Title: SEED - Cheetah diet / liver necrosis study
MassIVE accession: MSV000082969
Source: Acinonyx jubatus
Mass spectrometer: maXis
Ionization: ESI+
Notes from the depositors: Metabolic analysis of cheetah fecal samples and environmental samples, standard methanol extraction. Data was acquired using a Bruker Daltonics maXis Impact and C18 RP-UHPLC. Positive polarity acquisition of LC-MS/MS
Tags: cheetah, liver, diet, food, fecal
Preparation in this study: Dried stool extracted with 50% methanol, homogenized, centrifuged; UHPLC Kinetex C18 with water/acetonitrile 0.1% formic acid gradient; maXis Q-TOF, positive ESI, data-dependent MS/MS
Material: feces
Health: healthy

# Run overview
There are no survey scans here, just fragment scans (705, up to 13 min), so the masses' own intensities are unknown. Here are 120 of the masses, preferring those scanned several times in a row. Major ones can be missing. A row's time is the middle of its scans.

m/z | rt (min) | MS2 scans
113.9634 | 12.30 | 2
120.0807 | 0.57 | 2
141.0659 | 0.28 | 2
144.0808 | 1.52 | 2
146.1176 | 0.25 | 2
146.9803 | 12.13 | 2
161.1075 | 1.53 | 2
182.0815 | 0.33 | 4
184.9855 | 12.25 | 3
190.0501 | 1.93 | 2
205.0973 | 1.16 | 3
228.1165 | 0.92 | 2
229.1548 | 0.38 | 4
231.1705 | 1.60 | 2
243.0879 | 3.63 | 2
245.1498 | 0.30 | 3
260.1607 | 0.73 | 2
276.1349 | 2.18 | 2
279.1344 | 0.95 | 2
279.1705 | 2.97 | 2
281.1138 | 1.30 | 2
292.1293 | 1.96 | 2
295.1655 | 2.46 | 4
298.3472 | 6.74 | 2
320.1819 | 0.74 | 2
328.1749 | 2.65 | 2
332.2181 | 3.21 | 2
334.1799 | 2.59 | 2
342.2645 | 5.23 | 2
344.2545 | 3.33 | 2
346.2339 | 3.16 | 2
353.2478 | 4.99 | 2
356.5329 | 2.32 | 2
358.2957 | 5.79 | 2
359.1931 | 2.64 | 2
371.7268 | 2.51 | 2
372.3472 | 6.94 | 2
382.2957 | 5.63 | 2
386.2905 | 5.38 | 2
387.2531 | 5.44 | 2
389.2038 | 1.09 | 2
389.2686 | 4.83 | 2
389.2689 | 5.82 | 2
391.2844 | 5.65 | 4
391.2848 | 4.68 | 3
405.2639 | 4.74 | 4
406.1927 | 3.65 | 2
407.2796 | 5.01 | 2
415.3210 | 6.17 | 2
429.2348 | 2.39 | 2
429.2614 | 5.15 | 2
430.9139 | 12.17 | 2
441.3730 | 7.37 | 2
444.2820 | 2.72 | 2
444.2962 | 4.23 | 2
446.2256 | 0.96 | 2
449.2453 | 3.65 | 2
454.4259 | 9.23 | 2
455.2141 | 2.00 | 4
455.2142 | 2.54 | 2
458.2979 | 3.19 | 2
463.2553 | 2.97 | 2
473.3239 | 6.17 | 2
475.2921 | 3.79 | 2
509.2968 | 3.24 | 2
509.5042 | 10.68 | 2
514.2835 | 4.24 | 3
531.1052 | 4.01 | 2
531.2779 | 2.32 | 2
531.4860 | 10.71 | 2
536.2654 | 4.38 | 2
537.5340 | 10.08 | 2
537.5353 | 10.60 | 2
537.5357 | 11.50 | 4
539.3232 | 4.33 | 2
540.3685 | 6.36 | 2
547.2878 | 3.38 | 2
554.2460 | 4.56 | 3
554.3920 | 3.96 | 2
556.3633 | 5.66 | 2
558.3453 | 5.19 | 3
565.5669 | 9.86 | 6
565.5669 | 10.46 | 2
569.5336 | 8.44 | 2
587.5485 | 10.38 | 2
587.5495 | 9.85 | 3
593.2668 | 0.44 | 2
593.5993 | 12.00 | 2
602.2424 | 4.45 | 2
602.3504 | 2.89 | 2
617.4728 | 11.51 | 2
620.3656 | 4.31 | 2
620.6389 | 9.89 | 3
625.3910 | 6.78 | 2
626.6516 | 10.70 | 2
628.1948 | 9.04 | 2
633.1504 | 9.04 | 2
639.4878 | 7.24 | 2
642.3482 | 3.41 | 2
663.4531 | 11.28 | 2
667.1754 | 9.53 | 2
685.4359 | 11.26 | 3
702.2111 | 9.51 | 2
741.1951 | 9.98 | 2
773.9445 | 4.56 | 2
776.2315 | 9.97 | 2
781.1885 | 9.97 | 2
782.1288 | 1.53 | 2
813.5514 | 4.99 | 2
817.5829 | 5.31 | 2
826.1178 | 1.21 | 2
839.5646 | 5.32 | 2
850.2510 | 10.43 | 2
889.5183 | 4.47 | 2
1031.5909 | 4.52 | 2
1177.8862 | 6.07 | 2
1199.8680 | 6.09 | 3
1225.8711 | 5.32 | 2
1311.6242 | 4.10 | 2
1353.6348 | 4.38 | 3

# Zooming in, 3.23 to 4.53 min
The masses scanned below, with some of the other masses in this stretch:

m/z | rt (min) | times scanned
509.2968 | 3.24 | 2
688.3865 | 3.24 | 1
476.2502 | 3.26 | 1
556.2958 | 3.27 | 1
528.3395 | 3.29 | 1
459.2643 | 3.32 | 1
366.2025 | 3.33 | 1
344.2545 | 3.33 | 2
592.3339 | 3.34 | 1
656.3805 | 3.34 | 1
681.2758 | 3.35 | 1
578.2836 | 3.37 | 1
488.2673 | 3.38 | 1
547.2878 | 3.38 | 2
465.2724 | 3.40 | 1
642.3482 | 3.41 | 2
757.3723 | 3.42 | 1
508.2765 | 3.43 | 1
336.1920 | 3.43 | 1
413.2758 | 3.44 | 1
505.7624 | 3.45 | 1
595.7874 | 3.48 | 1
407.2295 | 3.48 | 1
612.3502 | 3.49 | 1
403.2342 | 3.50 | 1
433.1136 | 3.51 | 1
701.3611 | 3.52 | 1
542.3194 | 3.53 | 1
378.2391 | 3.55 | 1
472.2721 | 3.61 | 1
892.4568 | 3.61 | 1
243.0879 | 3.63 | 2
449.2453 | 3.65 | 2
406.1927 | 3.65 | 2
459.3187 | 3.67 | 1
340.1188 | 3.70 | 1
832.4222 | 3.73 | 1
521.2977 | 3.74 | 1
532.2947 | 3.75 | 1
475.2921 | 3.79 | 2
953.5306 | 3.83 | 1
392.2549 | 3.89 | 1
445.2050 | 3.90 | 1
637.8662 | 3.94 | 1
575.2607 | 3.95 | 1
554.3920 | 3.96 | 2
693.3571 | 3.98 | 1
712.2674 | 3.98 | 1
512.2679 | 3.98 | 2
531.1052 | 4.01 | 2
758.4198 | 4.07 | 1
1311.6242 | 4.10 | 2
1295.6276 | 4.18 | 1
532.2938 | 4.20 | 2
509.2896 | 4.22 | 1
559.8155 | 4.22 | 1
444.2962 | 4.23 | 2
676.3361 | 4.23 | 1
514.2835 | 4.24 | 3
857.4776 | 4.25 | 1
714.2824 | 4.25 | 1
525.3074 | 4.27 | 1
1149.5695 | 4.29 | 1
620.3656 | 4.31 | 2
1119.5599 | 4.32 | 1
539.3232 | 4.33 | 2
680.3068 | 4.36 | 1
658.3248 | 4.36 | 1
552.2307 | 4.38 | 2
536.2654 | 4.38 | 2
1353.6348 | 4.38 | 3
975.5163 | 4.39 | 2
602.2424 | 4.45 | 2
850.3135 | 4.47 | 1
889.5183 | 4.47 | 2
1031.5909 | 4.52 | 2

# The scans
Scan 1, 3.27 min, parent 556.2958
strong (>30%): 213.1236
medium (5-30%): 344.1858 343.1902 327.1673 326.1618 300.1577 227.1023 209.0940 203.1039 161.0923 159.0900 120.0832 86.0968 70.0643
Tentative composition C25H42N5O9+. This scan alone may not settle the call.
Peak assignments: m/z 70.0643 C4H8N+; m/z 86.0968 C5H12N+; m/z 161.0923 C6H13N2O3+; m/z 209.0940 C13H11N3+•; m/z 213.1236 C10H17N2O3+; m/z 227.1023 C10H15N2O4+; m/z 343.1902 C21H27O4+; m/z 344.1858 C20H26NO4+
Structure candidates for C25H41N5O9 [M+H]+, most likely first: CC(=O)NC(C(=O)NC(C(=O)NC(C(=O)N1CCCC1C(=O)N1CCCC1C(=O)O)C(C)C)C(C)O)C(C)O (in silico) (0.13); something else (0.87)

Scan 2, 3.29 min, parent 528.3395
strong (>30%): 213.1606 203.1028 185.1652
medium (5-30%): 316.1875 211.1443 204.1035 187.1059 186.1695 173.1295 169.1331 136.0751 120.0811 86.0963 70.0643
Tentative composition C25H46N5O7+.
Peak assignments: m/z 70.0643 C4H8N+; m/z 86.0963 C5H12N+; m/z 120.0811 C8H10N+; m/z 136.0751 C8H10NO+; m/z 169.1331 C9H17N2O+; m/z 185.1652 C10H21N2O+; m/z 203.1028 C8H15N2O4+; m/z 211.1443 C11H19N2O2+; m/z 213.1606 C11H21N2O2+; m/z 316.1875 C14H26N3O5+
Structure candidates for C25H45N5O7 [M+H]+, most likely first: CC(C)CC(NC(=O)C(N)C(C)C)C(=O)NC(CC(C)C)C(=O)N1CCCC1C(=O)NC(CO)C(=O)O (0.11); something else (0.89)

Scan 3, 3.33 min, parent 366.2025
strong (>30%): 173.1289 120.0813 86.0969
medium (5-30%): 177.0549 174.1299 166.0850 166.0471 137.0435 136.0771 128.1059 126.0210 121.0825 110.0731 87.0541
[M+H]+ of C18H27N3O5; a weak lead is Ser-Leu-Phe, CC(C)CC(NC(=O)C(N)CO)C(=O)NC(Cc1ccccc1)C(=O)O or something close to it.
Peak assignments: m/z 86.0969 C5H12N+; m/z 120.0813 C8H10N+; m/z 173.1289 C8H17N2O2+; m/z 177.0549 C10H9O3+
Structure candidates for C18H27N3O5 [M+H]+, most likely first: Ser-Leu-Phe, CC(C)CC(NC(=O)C(N)CO)C(=O)NC(Cc1ccccc1)C(=O)O (0.26); Ser-Ile-Phe, CCC(C)C(NC(=O)C(N)CO)C(=O)NC(Cc1ccccc1)C(=O)O (0.07); something else (0.67)

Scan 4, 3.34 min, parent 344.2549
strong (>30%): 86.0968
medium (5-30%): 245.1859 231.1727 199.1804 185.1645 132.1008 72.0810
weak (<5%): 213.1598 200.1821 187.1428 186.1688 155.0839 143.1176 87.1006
C17H34N3O4+; most likely C17H33N3O4 as [M+H]+. No structure assigned.
Peak assignments: m/z 72.0810 C4H10N+; m/z 86.0968 C5H12N+; m/z 185.1645 C10H21N2O+; m/z 199.1804 C11H23N2O+; m/z 213.1598 C11H21N2O2+; m/z 231.1727 C14H21N3+•; m/z 245.1859 C12H25N2O3+ (C5H9NO lost)
Structure candidates for C17H33N3O4 [M+H]+, most likely first: Val-Ile-Ile, CCC(C)C(NC(=O)C(NC(=O)C(N)C(C)C)C(C)CC)C(=O)O (0.06); Val-Ile-Leu, CCC(C)C(NC(=O)C(N)C(C)C)C(=O)NC(CC(C)C)C(=O)O (0.04); Val-Leu-Ile, CCC(C)C(NC(=O)C(CC(C)C)NC(=O)C(N)C(C)C)C(=O)O (0.03); something else (0.87)

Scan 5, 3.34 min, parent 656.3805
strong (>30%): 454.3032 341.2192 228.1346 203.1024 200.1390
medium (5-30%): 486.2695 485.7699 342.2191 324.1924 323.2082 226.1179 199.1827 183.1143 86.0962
Small ions: 86.0962 C5H12N+. Often a marker: 86.0962 (leucine or isoleucine immonium); isomers are possible.

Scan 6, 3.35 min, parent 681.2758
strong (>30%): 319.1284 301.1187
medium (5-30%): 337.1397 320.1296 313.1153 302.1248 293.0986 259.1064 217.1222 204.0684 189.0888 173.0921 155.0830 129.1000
Small ions: 173.0921 C7H13N2O3+.

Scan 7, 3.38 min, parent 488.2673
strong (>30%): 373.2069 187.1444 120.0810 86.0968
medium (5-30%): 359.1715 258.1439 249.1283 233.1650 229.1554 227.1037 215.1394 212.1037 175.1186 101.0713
Small ions: 120.0810 C8H10N+, 101.0713 C4H9N2O+, 86.0968 C5H12N+. Often a marker: 120.0810 (phenylalanine immonium), 86.0968 (leucine or isoleucine immonium); isomers are possible.

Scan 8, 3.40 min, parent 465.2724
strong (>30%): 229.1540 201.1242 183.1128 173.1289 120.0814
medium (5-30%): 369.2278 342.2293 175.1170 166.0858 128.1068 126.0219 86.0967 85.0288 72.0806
Small ions: 173.1289 C8H17N2O2+, 128.1068 C7H14NO+, 86.0967 C5H12N+, 85.0288 C4H5O2+, 72.0806 C4H10N+. Often a marker: 86.0967 (leucine or isoleucine immonium); isomers are possible.

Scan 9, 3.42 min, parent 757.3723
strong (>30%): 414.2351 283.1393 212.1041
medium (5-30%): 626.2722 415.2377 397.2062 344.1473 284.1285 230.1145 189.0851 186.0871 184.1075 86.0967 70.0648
Small ions: 86.0967 C5H12N+, 70.0648 C4H8N+.

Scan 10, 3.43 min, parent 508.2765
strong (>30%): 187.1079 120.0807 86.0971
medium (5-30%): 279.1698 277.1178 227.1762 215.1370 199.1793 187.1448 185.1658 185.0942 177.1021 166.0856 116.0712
C24H38N5O7+; most likely C24H37N5O7 as [M+H]+. No structure assigned. This scan alone may not settle the call.
Peak assignments: m/z 86.0971 C5H12N+; m/z 116.0712 C5H10NO2+; m/z 120.0807 C8H10N+; m/z 166.0856 C9H12NO2+; m/z 177.1021 C10H13N2O+; m/z 185.0942 C11H11N3+•; m/z 185.1658 C10H21N2O+; m/z 187.1079 C8H15N2O3+; m/z 187.1448 C9H19N2O2+; m/z 227.1762 C12H23N2O2+; m/z 277.1178 C14H17N2O4+; m/z 279.1698 C15H23N2O3+

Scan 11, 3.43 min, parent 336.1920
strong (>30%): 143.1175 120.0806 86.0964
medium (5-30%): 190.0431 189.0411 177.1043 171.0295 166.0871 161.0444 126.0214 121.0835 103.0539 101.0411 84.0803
C17H26N3O4+; most likely C17H25N3O4 as [M+H]+. No structure assigned.
Peak assignments: m/z 84.0803 C5H10N+; m/z 86.0964 C5H12N+; m/z 103.0539 C8H7+; m/z 120.0806 C8H10N+; m/z 143.1175 C7H15N2O+; m/z 166.0871 C9H12NO2+; m/z 189.0411 C10H7NO3+•
Structure candidates for C17H25N3O4 [M+H]+, most likely first: Gly-Ile-Phe, CCC(C)C(NC(=O)CN)C(=O)NC(Cc1ccccc1)C(=O)O (0.22); Gly-Leu-Phe, CC(C)CC(NC(=O)CN)C(=O)NC(Cc1ccccc1)C(=O)O (0.19); something else (0.59)

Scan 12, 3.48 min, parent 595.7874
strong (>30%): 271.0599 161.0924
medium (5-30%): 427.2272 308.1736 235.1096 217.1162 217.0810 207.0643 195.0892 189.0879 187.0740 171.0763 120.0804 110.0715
Small ions: 171.0763 C7H11N2O3+, 161.0924 C6H13N2O3+, 120.0804 C8H10N+, 110.0715 C5H8N3+. Often a marker: 120.0804 (phenylalanine immonium), 110.0715 (histidine immonium); isomers are possible.

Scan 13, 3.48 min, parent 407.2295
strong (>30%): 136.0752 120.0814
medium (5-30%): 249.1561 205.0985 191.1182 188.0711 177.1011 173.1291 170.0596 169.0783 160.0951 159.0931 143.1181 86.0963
Tentative composition C20H31N4O5+.
Peak assignments: m/z 86.0963 C5H12N+; m/z 120.0814 C8H10N+; m/z 136.0752 C8H10NO+; m/z 143.1181 C7H15N2O+; m/z 170.0596 C11H8NO+; m/z 173.1291 C8H17N2O2+; m/z 188.0711 C11H10NO2+; m/z 191.1182 C11H15N2O+; m/z 249.1561 C9H21N4O4+

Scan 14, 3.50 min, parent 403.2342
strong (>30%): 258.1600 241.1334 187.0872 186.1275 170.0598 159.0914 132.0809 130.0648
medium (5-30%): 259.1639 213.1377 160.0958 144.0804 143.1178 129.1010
[M+H]+ of C21H30N4O4; probably CC(C)C(NC(=O)C(NC(=O)C(N)Cc1c[nH]c2ccccc12)C(C)C)C(=O)O or a near isomer.
Peak assignments: m/z 130.0648 C9H8N+; m/z 132.0809 C9H10N+; m/z 143.1178 C7H15N2O+; m/z 144.0804 C10H10N+; m/z 159.0914 C10H11N2+; m/z 170.0598 C11H8NO+; m/z 186.1275 C13H16N+; m/z 187.0872 C11H11N2O+; m/z 213.1377 C14H17N2+; m/z 241.1334 C15H17N2O+; m/z 258.1600 C15H20N3O+

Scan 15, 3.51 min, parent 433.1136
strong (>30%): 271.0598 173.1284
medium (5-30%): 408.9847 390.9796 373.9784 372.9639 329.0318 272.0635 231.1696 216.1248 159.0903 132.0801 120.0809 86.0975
Losses from the precursor: C6H10O5 to 271.0598. Small ions: 173.1284 C8H17N2O2+, 120.0809 C8H10N+.

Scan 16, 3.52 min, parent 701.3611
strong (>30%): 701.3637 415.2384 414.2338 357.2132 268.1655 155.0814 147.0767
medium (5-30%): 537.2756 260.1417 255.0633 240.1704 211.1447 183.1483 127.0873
Small ions: 155.0814 C7H11N2O2+, 147.0767 C5H11N2O3+. Candidate ion formulas, none certain: C39H47F2N6O4+ 0.27.

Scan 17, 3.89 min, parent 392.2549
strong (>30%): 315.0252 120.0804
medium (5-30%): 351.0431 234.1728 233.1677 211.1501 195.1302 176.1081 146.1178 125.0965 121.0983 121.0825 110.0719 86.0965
[M+H]+ of C21H33N3O4; a weak lead is Leu-Phe-Ile, CCC(C)C(NC(=O)C(Cc1ccccc1)NC(=O)C(N)CC(C)C)C(=O)O or something close to it.
Peak assignments: m/z 86.0965 C5H12N+; m/z 110.0719 C5H8N3+; m/z 120.0804 C8H10N+; m/z 125.0965 C8H13O+; m/z 146.1178 C7H16NO2+

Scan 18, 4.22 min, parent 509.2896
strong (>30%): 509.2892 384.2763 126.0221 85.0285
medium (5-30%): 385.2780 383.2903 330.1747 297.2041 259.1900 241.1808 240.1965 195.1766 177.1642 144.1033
C23H45N2O8S+; most likely C23H44N2O8S as [M+H]+. No structure assigned.

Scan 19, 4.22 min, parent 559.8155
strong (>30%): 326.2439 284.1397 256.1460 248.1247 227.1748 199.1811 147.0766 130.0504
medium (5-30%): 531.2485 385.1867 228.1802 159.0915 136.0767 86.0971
Small ions: 159.0915 C10H11N2+, 147.0766 C5H11N2O3+, 130.0504 C5H8NO3+. Often a marker: 159.0915 (tryptophan immonium); isomers are possible.

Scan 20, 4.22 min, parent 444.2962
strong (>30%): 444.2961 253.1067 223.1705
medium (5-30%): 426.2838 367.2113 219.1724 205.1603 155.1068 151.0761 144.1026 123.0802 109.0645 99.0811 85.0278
Tentative composition C23H42NO7+.
Peak assignments: m/z 85.0278 C4H5O2+; m/z 99.0811 C6H11O+; m/z 109.0645 C7H9O+; m/z 123.0802 C8H11O+; m/z 144.1026 C7H14NO2+; m/z 151.0761 C9H11O2+; m/z 155.1068 C9H15O2+; m/z 367.2113 C20H31O6+; m/z 426.2838 C23H40NO6+ (H2O lost); m/z 444.2961 C23H42NO7+ (precursor)

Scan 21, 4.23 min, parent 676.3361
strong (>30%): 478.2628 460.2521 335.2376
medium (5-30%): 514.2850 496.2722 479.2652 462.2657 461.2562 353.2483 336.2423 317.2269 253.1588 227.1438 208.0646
C32H54NO12S+; most likely C32H53NO12S as [M+H]+. No structure assigned.
Peak assignments: m/z 208.0646 C7H14NO4S+; m/z 227.1438 C16H19O+; m/z 253.1588 C18H21O+; m/z 317.2269 C24H29+; m/z 335.2376 C24H31O+; m/z 353.2483 C24H33O2+; m/z 478.2628 C26H40NO5S+; m/z 496.2722 C26H42NO6S+

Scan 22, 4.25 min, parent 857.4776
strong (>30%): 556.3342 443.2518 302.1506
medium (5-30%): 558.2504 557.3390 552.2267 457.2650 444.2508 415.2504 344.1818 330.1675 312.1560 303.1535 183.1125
Tentative composition C42H65N8O11+.
Peak assignments: m/z 183.1125 C9H15N2O2+; m/z 302.1506 C16H20N3O3+; m/z 330.1675 C15H20N7O2+; m/z 344.1818 C15H26N3O6+; m/z 443.2518 C21H31N8O3+; m/z 556.3342 C26H46N5O8+; m/z 558.2504 C22H36N7O10+

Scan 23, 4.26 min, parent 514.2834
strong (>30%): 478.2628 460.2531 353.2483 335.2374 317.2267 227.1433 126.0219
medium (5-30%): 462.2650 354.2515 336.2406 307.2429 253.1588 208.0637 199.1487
Likely 7-oxo-taurodeoxycholate, CC(CCC(=O)NCCS(=O)(=O)O)C1CCC2C3C(=O)CC4CC(O)CCC4(C)C3CC(O)C12C (C26H43NO7S, [M+H]+).
Peak assignments: m/z 126.0219 C2H8NO3S+; m/z 199.1487 C15H19+; m/z 208.0637 C7H14NO4S+; m/z 227.1433 C16H19O+; m/z 253.1588 C18H21O+; m/z 307.2429 C23H31+; m/z 317.2267 C24H29+; m/z 335.2374 C24H31O+; m/z 353.2483 C24H33O2+; m/z 460.2531 C26H38NO4S+ (3 H2O lost); m/z 478.2628 C26H40NO5S+ (2 H2O lost)
Structure candidates for C26H43NO7S [M+H]+, most likely first: 7-oxo-taurodeoxycholate, CC(CCC(=O)NCCS(=O)(=O)O)C1CCC2C3C(=O)CC4CC(O)CCC4(C)C3CC(O)C12C (0.70); something else (0.30)

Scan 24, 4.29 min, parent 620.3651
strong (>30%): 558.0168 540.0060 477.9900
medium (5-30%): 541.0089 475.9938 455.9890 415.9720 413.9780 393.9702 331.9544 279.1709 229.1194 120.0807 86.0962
Ion formula C31H50N5O8+; adduct and structure open. This scan alone may not settle the call. Some main peaks are unassigned, so the spectrum may be mixed.

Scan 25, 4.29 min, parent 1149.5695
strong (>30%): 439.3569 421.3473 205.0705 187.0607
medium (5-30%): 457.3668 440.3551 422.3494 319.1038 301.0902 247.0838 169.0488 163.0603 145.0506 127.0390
[M+H]+ of C55H88O25; a weak lead is CC(=O)OC1C(OC2OC(C)C(O)C(O)C2O)C(C)(C)CC2C3=CCC4C5(C)CCC(OC6OC(C(=O)O)C(O)C(OC7OC(CO)C(O)C7O)C6OC6OC(CO)C(O)C(O)C6O)C(C)(C)C5CCC4(C)C3(C)CC(O)C21CO or something close to it.
Peak assignments: m/z 127.0390 C6H7O3+; m/z 163.0603 C6H11O5+; m/z 169.0488 C8H9O4+; m/z 187.0607 C8H11O5+; m/z 205.0705 C8H13O6+; m/z 421.3473 C30H45O+; m/z 439.3569 C30H47O2+; m/z 457.3668 C30H49O3+

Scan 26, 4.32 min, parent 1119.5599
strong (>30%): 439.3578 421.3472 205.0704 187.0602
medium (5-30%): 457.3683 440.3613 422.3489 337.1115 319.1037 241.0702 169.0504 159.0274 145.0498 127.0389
C54H87O24+; most likely C54H86O24 as [M+H]+. No structure assigned.
Peak assignments: m/z 127.0389 C6H7O3+; m/z 145.0498 C6H9O4+; m/z 169.0504 C8H9O4+; m/z 187.0602 C8H11O5+; m/z 205.0704 C8H13O6+; m/z 241.0702 C11H13O6+; m/z 421.3472 C30H45O+; m/z 439.3578 C30H47O2+; m/z 457.3683 C30H49O3+

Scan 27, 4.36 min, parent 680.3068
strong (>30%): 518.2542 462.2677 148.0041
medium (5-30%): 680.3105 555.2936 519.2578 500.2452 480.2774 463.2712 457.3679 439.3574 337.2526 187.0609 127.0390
Tentative composition C32H51NNaO11S+.
Peak assignments: m/z 127.0390 C6H7O3+; m/z 148.0041 C2H7NNaO3S+; m/z 187.0609 C8H11O5+; m/z 439.3574 C30H47O2+; m/z 457.3679 C30H49O3+; m/z 500.2452 C26H39NNaO5S+; m/z 518.2542 C26H41NNaO6S+; m/z 555.2936 C30H44NaO8+; m/z 680.3105 C32H51NNaO11S+ (precursor)

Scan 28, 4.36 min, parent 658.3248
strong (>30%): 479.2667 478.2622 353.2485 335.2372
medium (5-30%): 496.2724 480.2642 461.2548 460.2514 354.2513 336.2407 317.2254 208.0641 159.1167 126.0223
C32H52NO11S+; most likely C32H51NO11S as [M+H]+. No structure assigned.
Peak assignments: m/z 126.0223 C2H8NO3S+; m/z 159.1167 C12H15+; m/z 208.0641 C7H14NO4S+; m/z 317.2254 C24H29+; m/z 335.2372 C24H31O+; m/z 353.2485 C24H33O2+; m/z 460.2514 C26H38NO4S+; m/z 478.2622 C26H40NO5S+; m/z 496.2724 C26H42NO6S+
Structure candidates for C32H51NO11S [M+H]+, most likely first: CC(CCC(=O)NCCS(=O)(=O)O)C1CCC2C3C(OC4OC(CO)C(O)C(O)C4O)CC4=CC(=O)CCC4(C)C3CCC12C (in silico) (0.15); something else (0.85)

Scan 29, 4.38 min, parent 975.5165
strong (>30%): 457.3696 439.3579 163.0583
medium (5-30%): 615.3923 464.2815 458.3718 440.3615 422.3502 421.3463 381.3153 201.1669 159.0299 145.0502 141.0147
C48H79O20+; most likely C48H78O20 as [M+H]+. No structure assigned.

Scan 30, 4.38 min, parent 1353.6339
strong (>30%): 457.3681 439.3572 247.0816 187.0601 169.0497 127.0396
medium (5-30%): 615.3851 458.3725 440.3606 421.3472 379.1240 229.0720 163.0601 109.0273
C63H101O31+; most likely C63H100O31 as [M+H]+. No structure assigned. Class: Organooxygen compounds.
Peak assignments: m/z 127.0396 C6H7O3+; m/z 163.0601 C6H11O5+; m/z 169.0497 C8H9O4+; m/z 187.0601 C8H11O5+; m/z 247.0816 C10H15O7+; m/z 379.1240 C15H23O11+; m/z 421.3472 C30H45O+; m/z 439.3572 C30H47O2+; m/z 457.3681 C30H49O3+
Structure candidates for C63H100O31 [M+H]+, most likely first: CC(=O)OCC1OC(OC2C(O)COC(OC3C(O)C(C)(C)CC4C5=CCC6C7(C)CCC(OC8OC(C(=O)O)C(O)C(O)C8OC8OC(CO)C(O)C(O)C8OC8OC(CO)C(O)C(O)C8O)C(C)(CO)C7CCC6(C)C5(C)CCC43C)C2O)C(O)C(O)C1OC(C)=O (in silico) (0.07); CC(=O)OCC1OC(OC2C(O)COC(OC3C(O)C(C)(C)CC4C5=CCC6C7(C)CCC(OC8OC(C(=O)O)C(O)C(O)C8OC8OC(CO)C(O)C(O)C8OC8OC(CO)C(O)C(O)C8O)C(C)(CO)C7CCC6(C)C5(C)CCC43C)C2O)C(O)C(OC(C)=O)C1O (in silico) (0.05); something else (0.88)

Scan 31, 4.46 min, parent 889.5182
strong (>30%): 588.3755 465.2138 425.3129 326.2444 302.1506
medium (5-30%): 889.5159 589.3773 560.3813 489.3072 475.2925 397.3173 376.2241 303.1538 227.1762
[M+H]+ of C47H68N8O9; a weak lead is CC(C)CC(N)C(=O)NC(CC(C)C)C(=O)NC(C(=O)NC(C(=O)NC(Cc1ccc(O)cc1)C(=O)N1CCCC1C(=O)NC(Cc1c[nH]c2ccccc12)C(=O)O)C(C)C)C(C)C or something close to it.
Peak assignments: m/z 227.1762 C12H23N2O2+; m/z 302.1506 C16H20N3O3+; m/z 326.2444 C17H32N3O3+; m/z 397.3173 C21H41N4O3+; m/z 588.3755 C31H50N5O6+; m/z 889.5159 C47H69N8O9+ (precursor)

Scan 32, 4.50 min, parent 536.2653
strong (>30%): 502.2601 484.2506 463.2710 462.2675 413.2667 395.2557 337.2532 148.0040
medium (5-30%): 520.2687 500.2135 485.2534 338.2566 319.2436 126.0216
[M+Na]+ of C26H43NO7S; a weak lead is CC(CCC(=O)NCCS(=O)(=O)O)C1CCC2C3C(O)CC4CC(O)CCC4(C)C3CC(=O)C12C or something close to it.
Peak assignments: m/z 126.0216 C2H8NO3S+; m/z 148.0040 C2H7NNaO3S+; m/z 319.2436 C19H36NaS+; m/z 395.2557 C24H36NaO3+; m/z 413.2667 C24H38NaO4+; m/z 462.2675 C26H40NO4S+

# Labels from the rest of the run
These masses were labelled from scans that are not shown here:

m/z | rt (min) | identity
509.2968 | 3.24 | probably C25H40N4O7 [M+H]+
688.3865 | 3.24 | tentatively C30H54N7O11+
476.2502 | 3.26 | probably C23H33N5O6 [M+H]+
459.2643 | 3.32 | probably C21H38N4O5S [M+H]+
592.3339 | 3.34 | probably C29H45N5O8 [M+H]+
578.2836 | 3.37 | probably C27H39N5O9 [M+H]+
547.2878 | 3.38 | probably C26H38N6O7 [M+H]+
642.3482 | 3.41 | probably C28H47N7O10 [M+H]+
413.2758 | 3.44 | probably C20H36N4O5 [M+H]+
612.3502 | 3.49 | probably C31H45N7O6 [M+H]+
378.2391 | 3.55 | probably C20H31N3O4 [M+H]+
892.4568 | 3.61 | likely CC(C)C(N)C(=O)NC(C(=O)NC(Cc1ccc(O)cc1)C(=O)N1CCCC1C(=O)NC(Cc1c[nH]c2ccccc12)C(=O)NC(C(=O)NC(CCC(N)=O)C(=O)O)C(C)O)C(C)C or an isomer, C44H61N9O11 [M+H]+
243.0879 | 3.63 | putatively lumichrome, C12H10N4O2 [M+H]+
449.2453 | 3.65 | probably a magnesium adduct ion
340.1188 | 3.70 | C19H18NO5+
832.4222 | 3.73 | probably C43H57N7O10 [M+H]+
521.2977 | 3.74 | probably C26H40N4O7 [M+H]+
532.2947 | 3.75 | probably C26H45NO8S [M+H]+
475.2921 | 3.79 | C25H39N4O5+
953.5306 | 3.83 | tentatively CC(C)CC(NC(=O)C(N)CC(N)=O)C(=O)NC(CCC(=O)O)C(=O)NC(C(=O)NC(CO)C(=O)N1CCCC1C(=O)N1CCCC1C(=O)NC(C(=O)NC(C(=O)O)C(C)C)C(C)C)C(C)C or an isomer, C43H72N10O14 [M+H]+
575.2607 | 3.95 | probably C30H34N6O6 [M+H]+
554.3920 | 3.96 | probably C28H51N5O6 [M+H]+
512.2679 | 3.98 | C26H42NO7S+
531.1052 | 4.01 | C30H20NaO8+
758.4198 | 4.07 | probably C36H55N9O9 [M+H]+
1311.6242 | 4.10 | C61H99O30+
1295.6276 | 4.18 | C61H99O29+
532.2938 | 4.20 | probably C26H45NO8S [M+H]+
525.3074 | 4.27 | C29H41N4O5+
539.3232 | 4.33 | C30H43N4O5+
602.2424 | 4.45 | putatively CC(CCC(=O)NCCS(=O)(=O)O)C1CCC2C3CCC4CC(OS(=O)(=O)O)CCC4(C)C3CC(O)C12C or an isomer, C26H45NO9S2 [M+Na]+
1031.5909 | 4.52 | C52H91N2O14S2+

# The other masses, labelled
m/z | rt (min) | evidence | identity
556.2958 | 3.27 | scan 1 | tentatively C25H42N5O9+
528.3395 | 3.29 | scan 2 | tentatively C25H46N5O7+
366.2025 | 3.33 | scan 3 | tentatively Ser-Leu-Phe or an isomer, C18H27N3O5 [M+H]+
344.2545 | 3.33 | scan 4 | probably C17H33N3O4 [M+H]+
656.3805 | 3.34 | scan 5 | unassigned
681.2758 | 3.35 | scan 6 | unassigned
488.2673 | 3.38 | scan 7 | unassigned
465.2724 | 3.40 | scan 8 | unassigned
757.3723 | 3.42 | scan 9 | unassigned
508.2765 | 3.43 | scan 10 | probably C24H37N5O7 [M+H]+
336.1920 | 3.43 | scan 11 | probably C17H25N3O4 [M+H]+
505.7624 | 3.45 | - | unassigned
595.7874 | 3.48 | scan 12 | unassigned
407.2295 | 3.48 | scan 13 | tentatively C20H31N4O5+
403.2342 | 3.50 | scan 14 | likely CC(C)C(NC(=O)C(NC(=O)C(N)Cc1c[nH]c2ccccc12)C(C)C)C(=O)O or an isomer, C21H30N4O4 [M+H]+
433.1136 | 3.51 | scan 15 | unassigned
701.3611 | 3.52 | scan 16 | unassigned
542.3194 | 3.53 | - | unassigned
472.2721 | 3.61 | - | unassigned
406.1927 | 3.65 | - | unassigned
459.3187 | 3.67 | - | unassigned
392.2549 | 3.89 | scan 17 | tentatively Leu-Phe-Ile or an isomer, C21H33N3O4 [M+H]+
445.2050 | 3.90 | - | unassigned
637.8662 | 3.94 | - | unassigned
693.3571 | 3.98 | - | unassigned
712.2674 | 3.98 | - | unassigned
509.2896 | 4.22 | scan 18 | probably C23H44N2O8S [M+H]+
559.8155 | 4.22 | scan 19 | unassigned
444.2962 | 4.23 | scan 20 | tentatively C23H42NO7+
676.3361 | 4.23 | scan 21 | probably C32H53NO12S [M+H]+
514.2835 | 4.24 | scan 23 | likely 7-oxo-taurodeoxycholate, C26H43NO7S [M+H]+
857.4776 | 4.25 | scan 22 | tentatively C42H65N8O11+
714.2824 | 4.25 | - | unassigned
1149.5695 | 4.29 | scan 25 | tentatively CC(=O)OC1C(OC2OC(C)C(O)C(O)C2O)C(C)(C)CC2C3=CCC4C5(C)CCC(OC6OC(C(=O)O)C(O)C(OC7OC(CO)C(O)C7O)C6OC6OC(CO)C(O)C(O)C6O)C(C)(C)C5CCC4(C)C3(C)CC(O)C21CO or an isomer, C55H88O25 [M+H]+
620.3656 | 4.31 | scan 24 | probably C31H50N5O8+ (the spectrum may be mixed)
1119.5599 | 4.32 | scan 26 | probably C54H86O24 [M+H]+
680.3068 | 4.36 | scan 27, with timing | probably [M+Na]+ of the molecule that gives 658.3248 (C32H51NO11S)
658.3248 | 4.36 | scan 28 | probably C32H51NO11S [M+H]+
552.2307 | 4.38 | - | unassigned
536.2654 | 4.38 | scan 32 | tentatively CC(CCC(=O)NCCS(=O)(=O)O)C1CCC2C3C(O)CC4CC(O)CCC4(C)C3CC(=O)C12C or an isomer, C26H43NO7S [M+Na]+
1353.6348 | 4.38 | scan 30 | probably C63H100O31 [M+H]+
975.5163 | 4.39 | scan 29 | probably C48H78O20 [M+H]+
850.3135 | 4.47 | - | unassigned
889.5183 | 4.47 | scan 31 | tentatively CC(C)CC(N)C(=O)NC(CC(C)C)C(=O)NC(C(=O)NC(C(=O)NC(Cc1ccc(O)cc1)C(=O)N1CCCC1C(=O)NC(Cc1c[nH]c2ccccc12)C(=O)O)C(C)C)C(C)C or an isomer, C47H68N8O9 [M+H]+

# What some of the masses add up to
- At 4.36 min, 2 masses probably come from one molecule, C32H51NO11S: 658.3248 [M+H]+ and 680.3068 [M+Na]+.